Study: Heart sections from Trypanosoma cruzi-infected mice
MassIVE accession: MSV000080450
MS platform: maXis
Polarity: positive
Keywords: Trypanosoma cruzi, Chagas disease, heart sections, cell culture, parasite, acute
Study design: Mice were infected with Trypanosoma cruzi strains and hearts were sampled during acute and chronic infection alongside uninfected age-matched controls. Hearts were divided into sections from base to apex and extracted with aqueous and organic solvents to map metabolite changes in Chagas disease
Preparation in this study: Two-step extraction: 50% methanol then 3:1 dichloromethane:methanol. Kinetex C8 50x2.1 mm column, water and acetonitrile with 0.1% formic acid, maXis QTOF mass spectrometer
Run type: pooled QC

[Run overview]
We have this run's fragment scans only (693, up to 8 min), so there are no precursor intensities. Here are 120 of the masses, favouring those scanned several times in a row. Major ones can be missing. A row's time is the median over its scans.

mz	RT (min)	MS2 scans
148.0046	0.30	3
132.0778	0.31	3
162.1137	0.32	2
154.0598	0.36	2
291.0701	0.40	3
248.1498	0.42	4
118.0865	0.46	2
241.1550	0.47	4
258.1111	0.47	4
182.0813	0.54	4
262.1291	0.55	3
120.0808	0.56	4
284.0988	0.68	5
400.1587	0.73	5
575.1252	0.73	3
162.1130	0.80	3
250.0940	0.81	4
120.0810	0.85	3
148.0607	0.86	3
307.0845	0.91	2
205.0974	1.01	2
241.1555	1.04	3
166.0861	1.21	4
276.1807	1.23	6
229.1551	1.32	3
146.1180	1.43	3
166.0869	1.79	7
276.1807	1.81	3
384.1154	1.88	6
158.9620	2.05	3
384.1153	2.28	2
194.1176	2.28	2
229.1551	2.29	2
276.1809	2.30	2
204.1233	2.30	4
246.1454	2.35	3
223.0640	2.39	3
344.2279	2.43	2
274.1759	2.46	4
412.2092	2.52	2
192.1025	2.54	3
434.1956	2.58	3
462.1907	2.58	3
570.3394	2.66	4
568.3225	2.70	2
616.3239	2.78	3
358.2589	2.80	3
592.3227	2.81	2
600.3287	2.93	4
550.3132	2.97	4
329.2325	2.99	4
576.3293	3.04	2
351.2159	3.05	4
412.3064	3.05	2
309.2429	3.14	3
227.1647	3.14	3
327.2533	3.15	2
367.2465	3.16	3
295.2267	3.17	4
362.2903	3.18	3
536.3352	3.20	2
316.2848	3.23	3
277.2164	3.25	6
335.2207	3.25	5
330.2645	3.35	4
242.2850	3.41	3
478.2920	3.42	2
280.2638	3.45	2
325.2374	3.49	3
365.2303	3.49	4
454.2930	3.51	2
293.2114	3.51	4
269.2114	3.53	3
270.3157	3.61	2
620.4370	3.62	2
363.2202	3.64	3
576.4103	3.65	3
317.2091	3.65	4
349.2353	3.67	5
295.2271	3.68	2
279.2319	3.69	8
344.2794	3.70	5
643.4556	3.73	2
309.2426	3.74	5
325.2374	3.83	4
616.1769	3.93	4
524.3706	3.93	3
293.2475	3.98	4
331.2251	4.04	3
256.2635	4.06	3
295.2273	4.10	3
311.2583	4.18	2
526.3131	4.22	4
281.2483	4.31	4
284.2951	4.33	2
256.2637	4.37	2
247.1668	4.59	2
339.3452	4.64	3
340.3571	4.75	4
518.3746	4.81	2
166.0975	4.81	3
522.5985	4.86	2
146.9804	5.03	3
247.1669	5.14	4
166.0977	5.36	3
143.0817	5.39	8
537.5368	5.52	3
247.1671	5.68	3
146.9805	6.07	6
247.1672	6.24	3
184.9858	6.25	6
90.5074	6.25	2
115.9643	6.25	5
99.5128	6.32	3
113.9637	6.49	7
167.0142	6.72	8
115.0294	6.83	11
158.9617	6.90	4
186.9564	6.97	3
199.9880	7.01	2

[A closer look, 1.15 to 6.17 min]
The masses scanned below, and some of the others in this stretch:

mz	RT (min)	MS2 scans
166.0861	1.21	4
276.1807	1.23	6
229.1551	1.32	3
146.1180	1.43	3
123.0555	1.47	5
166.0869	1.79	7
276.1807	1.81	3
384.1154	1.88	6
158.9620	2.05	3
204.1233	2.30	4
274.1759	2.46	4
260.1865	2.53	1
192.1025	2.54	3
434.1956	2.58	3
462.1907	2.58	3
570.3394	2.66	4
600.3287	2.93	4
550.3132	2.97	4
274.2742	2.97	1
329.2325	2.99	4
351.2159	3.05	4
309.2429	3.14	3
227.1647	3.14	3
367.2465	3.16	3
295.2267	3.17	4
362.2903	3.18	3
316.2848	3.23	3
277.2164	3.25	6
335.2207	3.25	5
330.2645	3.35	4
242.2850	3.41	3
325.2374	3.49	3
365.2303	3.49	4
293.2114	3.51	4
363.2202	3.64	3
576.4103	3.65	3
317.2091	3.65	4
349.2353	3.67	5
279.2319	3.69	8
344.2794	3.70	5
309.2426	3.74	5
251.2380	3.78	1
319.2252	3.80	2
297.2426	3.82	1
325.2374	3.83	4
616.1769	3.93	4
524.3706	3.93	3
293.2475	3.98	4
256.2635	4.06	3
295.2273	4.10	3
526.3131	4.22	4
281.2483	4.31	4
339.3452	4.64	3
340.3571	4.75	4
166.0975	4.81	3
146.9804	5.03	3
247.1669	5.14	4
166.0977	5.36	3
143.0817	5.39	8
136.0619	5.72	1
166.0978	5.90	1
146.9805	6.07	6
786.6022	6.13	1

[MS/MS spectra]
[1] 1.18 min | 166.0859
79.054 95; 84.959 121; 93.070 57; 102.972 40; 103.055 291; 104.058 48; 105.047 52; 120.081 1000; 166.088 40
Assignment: [M+H]+ of Phenylalanine (C9H11NO2); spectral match. NC(Cc1ccccc1)C(=O)O. Compound class: Carboxylic acids and derivatives.

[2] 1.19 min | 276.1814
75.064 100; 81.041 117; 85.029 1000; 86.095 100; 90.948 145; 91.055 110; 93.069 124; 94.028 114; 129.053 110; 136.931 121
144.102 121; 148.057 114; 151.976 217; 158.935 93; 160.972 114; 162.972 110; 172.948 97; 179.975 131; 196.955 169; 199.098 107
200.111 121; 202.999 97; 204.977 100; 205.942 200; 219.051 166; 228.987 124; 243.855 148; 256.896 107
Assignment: Fragments are those of a acylcarnitine. Mass fits CAR 6:0;O, C13H25NO5, as [M+H]+.

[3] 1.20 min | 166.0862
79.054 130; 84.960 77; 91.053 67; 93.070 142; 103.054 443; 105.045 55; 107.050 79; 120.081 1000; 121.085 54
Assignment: Neutral formula C9H11NO2 ([M+H]+); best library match Phenylalanine, SMILES NC(Cc1ccccc1)C(=O)O. Belongs to Organic acids and derivatives / Carboxylic acids and derivatives.

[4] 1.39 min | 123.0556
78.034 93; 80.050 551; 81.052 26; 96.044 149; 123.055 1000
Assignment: Best structure, with high confidence: Nicotinamide, NC(=O)c1cccnc1 (C6H6N2O, [M+H]+). Likely class: Pyridines and derivatives.
Chance of each structure for C6H6N2O [M+H]+: Nicotinamide, NC(=O)c1cccnc1 (91%) | other (9%)

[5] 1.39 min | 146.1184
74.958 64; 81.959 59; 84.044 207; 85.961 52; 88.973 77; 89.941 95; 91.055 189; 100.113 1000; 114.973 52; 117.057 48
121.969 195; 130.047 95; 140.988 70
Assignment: Fragments: 100.113 C6H14N+, 84.044 C4H6NO+. Composition C7H16NO2+; not identified further. Likely class: Carboxylic acids and derivatives.

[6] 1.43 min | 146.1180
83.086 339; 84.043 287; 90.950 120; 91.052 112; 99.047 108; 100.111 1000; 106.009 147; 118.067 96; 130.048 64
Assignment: Composition C7H16NO2+; not identified further. Likely class: Carboxylic acids and derivatives.

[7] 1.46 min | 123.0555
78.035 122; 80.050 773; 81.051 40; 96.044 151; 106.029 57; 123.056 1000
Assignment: Best structure, with high confidence: Nicotinamide, NC(=O)c1cccnc1 (C6H6N2O, [M+H]+). Likely class: Pyridines and derivatives.
Chance of each structure for C6H6N2O [M+H]+: Nicotinamide, NC(=O)c1cccnc1 (90%) | other (10%)

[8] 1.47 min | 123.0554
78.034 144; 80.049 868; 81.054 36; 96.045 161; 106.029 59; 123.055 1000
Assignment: Best structure, with high confidence: Nicotinamide, NC(=O)c1cccnc1 (C6H6N2O, [M+H]+). Likely class: Pyridines and derivatives.
Chance of each structure for C6H6N2O [M+H]+: Nicotinamide, NC(=O)c1cccnc1 (91%) | other (9%)

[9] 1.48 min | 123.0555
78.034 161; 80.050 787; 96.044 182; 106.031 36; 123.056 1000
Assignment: Assigned ions: 96.044 C5H6NO+, 80.050 C5H6N+, 78.034 C5H4N+. Best structure, with high confidence: Nicotinamide, NC(=O)c1cccnc1 (C6H6N2O, [M+H]+). Likely class: Pyridines and derivatives.
Chance of each structure for C6H6N2O [M+H]+: Nicotinamide, NC(=O)c1cccnc1 (91%) | other (9%)

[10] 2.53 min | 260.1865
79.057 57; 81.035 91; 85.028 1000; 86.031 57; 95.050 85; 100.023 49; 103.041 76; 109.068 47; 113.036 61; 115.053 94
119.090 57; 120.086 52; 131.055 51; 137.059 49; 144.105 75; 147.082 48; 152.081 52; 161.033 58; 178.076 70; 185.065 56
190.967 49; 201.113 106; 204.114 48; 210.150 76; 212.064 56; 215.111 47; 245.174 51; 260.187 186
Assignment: Composition C13H26NO4+; not identified further. Likely class: Fatty Acyls.

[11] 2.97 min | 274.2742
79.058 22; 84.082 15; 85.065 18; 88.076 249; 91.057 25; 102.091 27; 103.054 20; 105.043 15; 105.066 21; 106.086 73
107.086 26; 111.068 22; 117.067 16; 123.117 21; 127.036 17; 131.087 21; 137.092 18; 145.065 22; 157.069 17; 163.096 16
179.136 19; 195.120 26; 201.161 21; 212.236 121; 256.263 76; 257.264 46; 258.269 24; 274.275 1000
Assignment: Fragments: 256.263 C16H34NO+, 212.236 C14H30N+, 106.086 C4H12NO2+, 88.076 C4H10NO+. Composition C16H36NO2+; not identified further.

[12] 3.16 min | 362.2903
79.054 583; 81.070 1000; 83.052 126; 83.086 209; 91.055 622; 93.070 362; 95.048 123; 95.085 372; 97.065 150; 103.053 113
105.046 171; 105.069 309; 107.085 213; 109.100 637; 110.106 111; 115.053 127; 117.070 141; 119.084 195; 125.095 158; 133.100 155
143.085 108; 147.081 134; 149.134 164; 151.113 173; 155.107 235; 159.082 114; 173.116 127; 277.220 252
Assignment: Likely the lipid FA 18:1;O3 methyl ester (C19H36O5, [M+NH4]+).

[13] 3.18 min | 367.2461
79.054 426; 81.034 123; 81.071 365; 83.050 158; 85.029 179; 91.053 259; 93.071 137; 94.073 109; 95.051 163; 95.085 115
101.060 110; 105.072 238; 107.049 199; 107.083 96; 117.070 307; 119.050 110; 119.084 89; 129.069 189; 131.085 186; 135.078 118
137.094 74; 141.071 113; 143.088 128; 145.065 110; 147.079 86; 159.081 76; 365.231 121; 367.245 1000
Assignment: Appears at about the same time as scan 12, and the two masses fit one molecule, C19H36O5, as [M+NH4]+ there and [M+Na]+ here. Going by this scan only: Fragments: 129.069 C10H9+, 117.070 C9H9+, 107.049 C7H7O+, 91.053 C7H7+, 81.071 C6H9+, 79.054 C6H7+. Composition C21H35O5+; not identified further.

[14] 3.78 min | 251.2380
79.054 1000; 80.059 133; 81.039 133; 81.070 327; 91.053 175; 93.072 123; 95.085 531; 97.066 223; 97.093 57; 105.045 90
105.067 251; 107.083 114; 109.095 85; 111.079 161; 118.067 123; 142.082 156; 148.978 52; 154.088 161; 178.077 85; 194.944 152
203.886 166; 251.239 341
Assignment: Likely formula C17H30O ([M+H]+, ion C17H31O+).

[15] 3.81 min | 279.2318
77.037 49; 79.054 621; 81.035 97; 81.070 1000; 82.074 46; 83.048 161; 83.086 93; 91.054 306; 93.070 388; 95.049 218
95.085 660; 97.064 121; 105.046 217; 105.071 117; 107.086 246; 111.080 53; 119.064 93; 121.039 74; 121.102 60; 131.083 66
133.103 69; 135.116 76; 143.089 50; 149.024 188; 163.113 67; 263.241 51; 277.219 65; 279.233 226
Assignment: Composition C18H31O2+; not identified further.

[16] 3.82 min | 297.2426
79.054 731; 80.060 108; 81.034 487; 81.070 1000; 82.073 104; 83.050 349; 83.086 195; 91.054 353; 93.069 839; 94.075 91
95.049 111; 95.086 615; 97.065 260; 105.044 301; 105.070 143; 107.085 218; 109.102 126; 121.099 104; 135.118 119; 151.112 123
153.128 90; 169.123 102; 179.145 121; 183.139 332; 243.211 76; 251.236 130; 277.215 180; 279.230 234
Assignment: Assigned ions: 93.069 C7H9+, 81.070 C6H9+. Composition C18H33O3+; not identified further.

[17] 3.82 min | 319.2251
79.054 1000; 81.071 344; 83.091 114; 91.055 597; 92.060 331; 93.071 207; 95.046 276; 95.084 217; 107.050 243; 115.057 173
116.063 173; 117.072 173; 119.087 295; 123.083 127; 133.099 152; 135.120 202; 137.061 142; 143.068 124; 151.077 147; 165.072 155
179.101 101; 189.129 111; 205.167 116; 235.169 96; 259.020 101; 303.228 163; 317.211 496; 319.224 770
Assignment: Composition C18H32NaO3+; not identified further. Another ion of the same compound would help confirm this.

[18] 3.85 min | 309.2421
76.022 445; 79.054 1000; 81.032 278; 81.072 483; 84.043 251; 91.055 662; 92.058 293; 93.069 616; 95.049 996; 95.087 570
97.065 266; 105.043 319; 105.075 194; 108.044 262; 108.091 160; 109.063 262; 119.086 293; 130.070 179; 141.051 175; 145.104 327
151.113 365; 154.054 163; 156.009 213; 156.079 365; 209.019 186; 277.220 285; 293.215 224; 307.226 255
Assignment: Composition C19H33O3+; not identified further.

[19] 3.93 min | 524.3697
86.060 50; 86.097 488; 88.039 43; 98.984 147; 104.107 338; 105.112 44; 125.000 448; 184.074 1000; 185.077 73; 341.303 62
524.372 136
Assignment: Fragments are those of a lysophosphatidylcholine. Mass fits LPC 18:0, C26H54NO7P, as [M+H]+.

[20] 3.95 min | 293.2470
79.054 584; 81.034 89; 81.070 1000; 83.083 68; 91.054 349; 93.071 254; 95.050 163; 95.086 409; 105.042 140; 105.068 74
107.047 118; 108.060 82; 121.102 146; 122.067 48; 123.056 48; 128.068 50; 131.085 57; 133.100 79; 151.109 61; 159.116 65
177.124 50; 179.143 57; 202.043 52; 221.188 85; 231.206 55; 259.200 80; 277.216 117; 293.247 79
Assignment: Assigned product ions: 95.086 C7H11+, 81.070 C6H9+, 79.054 C6H7+. Composition C19H33O2+; not identified further.

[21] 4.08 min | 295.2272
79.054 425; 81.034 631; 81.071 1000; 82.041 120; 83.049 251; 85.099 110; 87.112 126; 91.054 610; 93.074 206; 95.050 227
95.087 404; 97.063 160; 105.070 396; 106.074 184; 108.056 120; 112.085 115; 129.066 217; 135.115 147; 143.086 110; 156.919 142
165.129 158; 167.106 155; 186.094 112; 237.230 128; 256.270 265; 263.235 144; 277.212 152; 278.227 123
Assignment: Peaks explained: 91.054 C7H7+, 81.071 C6H9+, 81.034 C5H5O+, 79.054 C6H7+. Composition C18H31O3+; not identified further.

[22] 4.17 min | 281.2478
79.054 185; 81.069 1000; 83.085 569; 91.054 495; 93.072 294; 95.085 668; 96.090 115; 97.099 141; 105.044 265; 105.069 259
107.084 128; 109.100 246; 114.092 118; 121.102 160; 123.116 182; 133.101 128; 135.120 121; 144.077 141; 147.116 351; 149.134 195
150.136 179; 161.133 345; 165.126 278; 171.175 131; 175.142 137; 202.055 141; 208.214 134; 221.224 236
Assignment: Composition C18H33O2+; not identified further.

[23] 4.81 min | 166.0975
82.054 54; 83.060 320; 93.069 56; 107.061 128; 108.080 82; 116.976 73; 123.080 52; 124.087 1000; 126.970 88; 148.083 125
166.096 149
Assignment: Fragments: 124.087 C6H10N3+, 108.080 C7H10N+, 107.061 C6H7N2+, 93.069 C7H9+, 83.060 C4H7N2+. Likely formula C8H11N3O ([M+H]+, ion C8H12N3O+).
Chance of each structure for C8H11N3O [M+H]+: N-(4,6-dimethylpyrimidin-2-yl)acetamide, CC(=O)Nc1nc(C)cc(C)n1 (6%) | 1-(4,6-dimethyl-1,3,5-triazin-2-yl)propan-2-one, CC(=O)Cc1nc(C)nc(C)n1 (5%) | CC(=O)Nc1cnc(C)nc1C (in silico) (3%) | N-(2,5-dimethylpyrimidin-4-yl)acetamide, CC(=O)Nc1nc(C)ncc1C (in silico) (3%) | other (83%)

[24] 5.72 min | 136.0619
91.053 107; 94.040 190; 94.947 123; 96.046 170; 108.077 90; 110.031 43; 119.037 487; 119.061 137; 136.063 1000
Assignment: Peaks explained: 119.037 C5H3N4+, 94.040 C4H4N3+. Composition C5H6N5+; not identified further. Likely class: Imidazopyrimidines.

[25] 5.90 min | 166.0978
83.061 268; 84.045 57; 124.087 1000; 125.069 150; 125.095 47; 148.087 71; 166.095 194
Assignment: Peaks explained: 148.087 C8H10N3+, 124.087 C6H10N3+, 84.045 C4H6NO+, 83.061 C4H7N2+. Likely formula C8H11N3O ([M+H]+, ion C8H12N3O+).
Chance of each structure for C8H11N3O [M+H]+: N-(2,4-diaminophenyl)acetamide, CC(=O)Nc1ccc(N)cc1N (6%) | CC(=O)Nc1ccc(C)c(N)n1 (in silico) (5%) | CC(=O)Nc1nc(N)ccc1C (in silico) (4%) | CC(=O)Nc1cc(C)cc(N)n1 (in silico) (4%) | other (81%)

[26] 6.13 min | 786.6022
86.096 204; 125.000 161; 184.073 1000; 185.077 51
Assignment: Composition C44H85NO8P+; not identified further. Likely class: Glycerophospholipids.

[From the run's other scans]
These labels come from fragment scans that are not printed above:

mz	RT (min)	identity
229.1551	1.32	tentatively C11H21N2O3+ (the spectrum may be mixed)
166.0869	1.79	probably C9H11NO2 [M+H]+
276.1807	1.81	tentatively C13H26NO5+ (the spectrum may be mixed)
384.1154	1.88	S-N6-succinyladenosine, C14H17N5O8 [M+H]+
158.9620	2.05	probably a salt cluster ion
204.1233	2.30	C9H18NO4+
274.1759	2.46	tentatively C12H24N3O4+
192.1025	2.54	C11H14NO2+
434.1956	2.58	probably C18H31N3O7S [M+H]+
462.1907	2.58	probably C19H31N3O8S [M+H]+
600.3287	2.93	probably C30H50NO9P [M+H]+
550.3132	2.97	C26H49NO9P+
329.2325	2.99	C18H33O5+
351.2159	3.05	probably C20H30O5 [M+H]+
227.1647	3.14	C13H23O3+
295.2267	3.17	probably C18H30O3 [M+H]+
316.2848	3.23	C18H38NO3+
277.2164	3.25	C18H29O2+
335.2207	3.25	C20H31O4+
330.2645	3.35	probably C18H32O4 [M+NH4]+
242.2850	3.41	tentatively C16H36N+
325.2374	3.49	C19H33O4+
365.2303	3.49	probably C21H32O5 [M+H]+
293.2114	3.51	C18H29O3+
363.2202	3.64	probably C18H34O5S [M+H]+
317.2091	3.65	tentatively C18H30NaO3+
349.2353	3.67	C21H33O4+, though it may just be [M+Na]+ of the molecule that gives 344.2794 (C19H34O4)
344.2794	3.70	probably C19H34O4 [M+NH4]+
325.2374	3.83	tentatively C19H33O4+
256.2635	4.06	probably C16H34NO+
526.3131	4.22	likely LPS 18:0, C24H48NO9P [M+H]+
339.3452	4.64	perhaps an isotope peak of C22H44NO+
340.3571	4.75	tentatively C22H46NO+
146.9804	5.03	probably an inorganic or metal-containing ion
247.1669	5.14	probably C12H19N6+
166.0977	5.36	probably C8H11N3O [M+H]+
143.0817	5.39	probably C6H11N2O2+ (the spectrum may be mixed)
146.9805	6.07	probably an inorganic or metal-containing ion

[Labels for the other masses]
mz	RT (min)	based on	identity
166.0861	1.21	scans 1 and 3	putatively Phenylalanine, C9H11NO2 [M+H]+
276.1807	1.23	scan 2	CAR 6:0;O, C13H25NO5 [M+H]+
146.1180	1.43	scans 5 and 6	C7H16NO2+
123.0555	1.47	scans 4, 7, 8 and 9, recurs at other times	Nicotinamide, C6H6N2O [M+H]+ (perhaps background, or a peak's tail)
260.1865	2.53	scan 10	C13H26NO4+
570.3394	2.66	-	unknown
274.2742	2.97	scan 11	C16H36NO2+
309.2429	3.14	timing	probably [M+H-2H2O]+ of the molecule that gives 362.2903 (likely FA 18:1;O3 methyl ester)
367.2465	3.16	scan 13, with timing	C21H35O5+, though it may just be [M+Na]+ of the molecule that gives 362.2903 (likely FA 18:1;O3 methyl ester)
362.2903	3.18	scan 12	likely FA 18:1;O3 methyl ester, C19H36O5 [M+NH4]+
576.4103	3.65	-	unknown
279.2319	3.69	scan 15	C18H31O2+
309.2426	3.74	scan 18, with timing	probably [M+H-H2O]+ of the molecule that gives 344.2794 (C19H34O4)
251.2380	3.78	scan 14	probably C17H30O [M+H]+
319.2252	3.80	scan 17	probably C18H32NaO3+
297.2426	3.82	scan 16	C18H33O3+
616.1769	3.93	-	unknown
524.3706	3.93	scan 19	LPC 18:0, C26H54NO7P [M+H]+
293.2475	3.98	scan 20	C19H33O2+
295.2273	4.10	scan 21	C18H31O3+
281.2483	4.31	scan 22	C18H33O2+
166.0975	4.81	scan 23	probably C8H11N3O [M+H]+
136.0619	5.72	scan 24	C5H6N5+
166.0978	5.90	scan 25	probably C8H11N3O [M+H]+
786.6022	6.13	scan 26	C44H85NO8P+

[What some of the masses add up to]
- At 3.18 min, 2 masses probably come from one molecule, likely FA 18:1;O3 methyl ester (C19H36O5): 362.2903 [M+NH4]+ and 309.2429 [M+H-2H2O]+.
- At 3.70 min, 2 masses probably come from one molecule, C19H34O4: 344.2794 [M+NH4]+ and 309.2426 [M+H-H2O]+.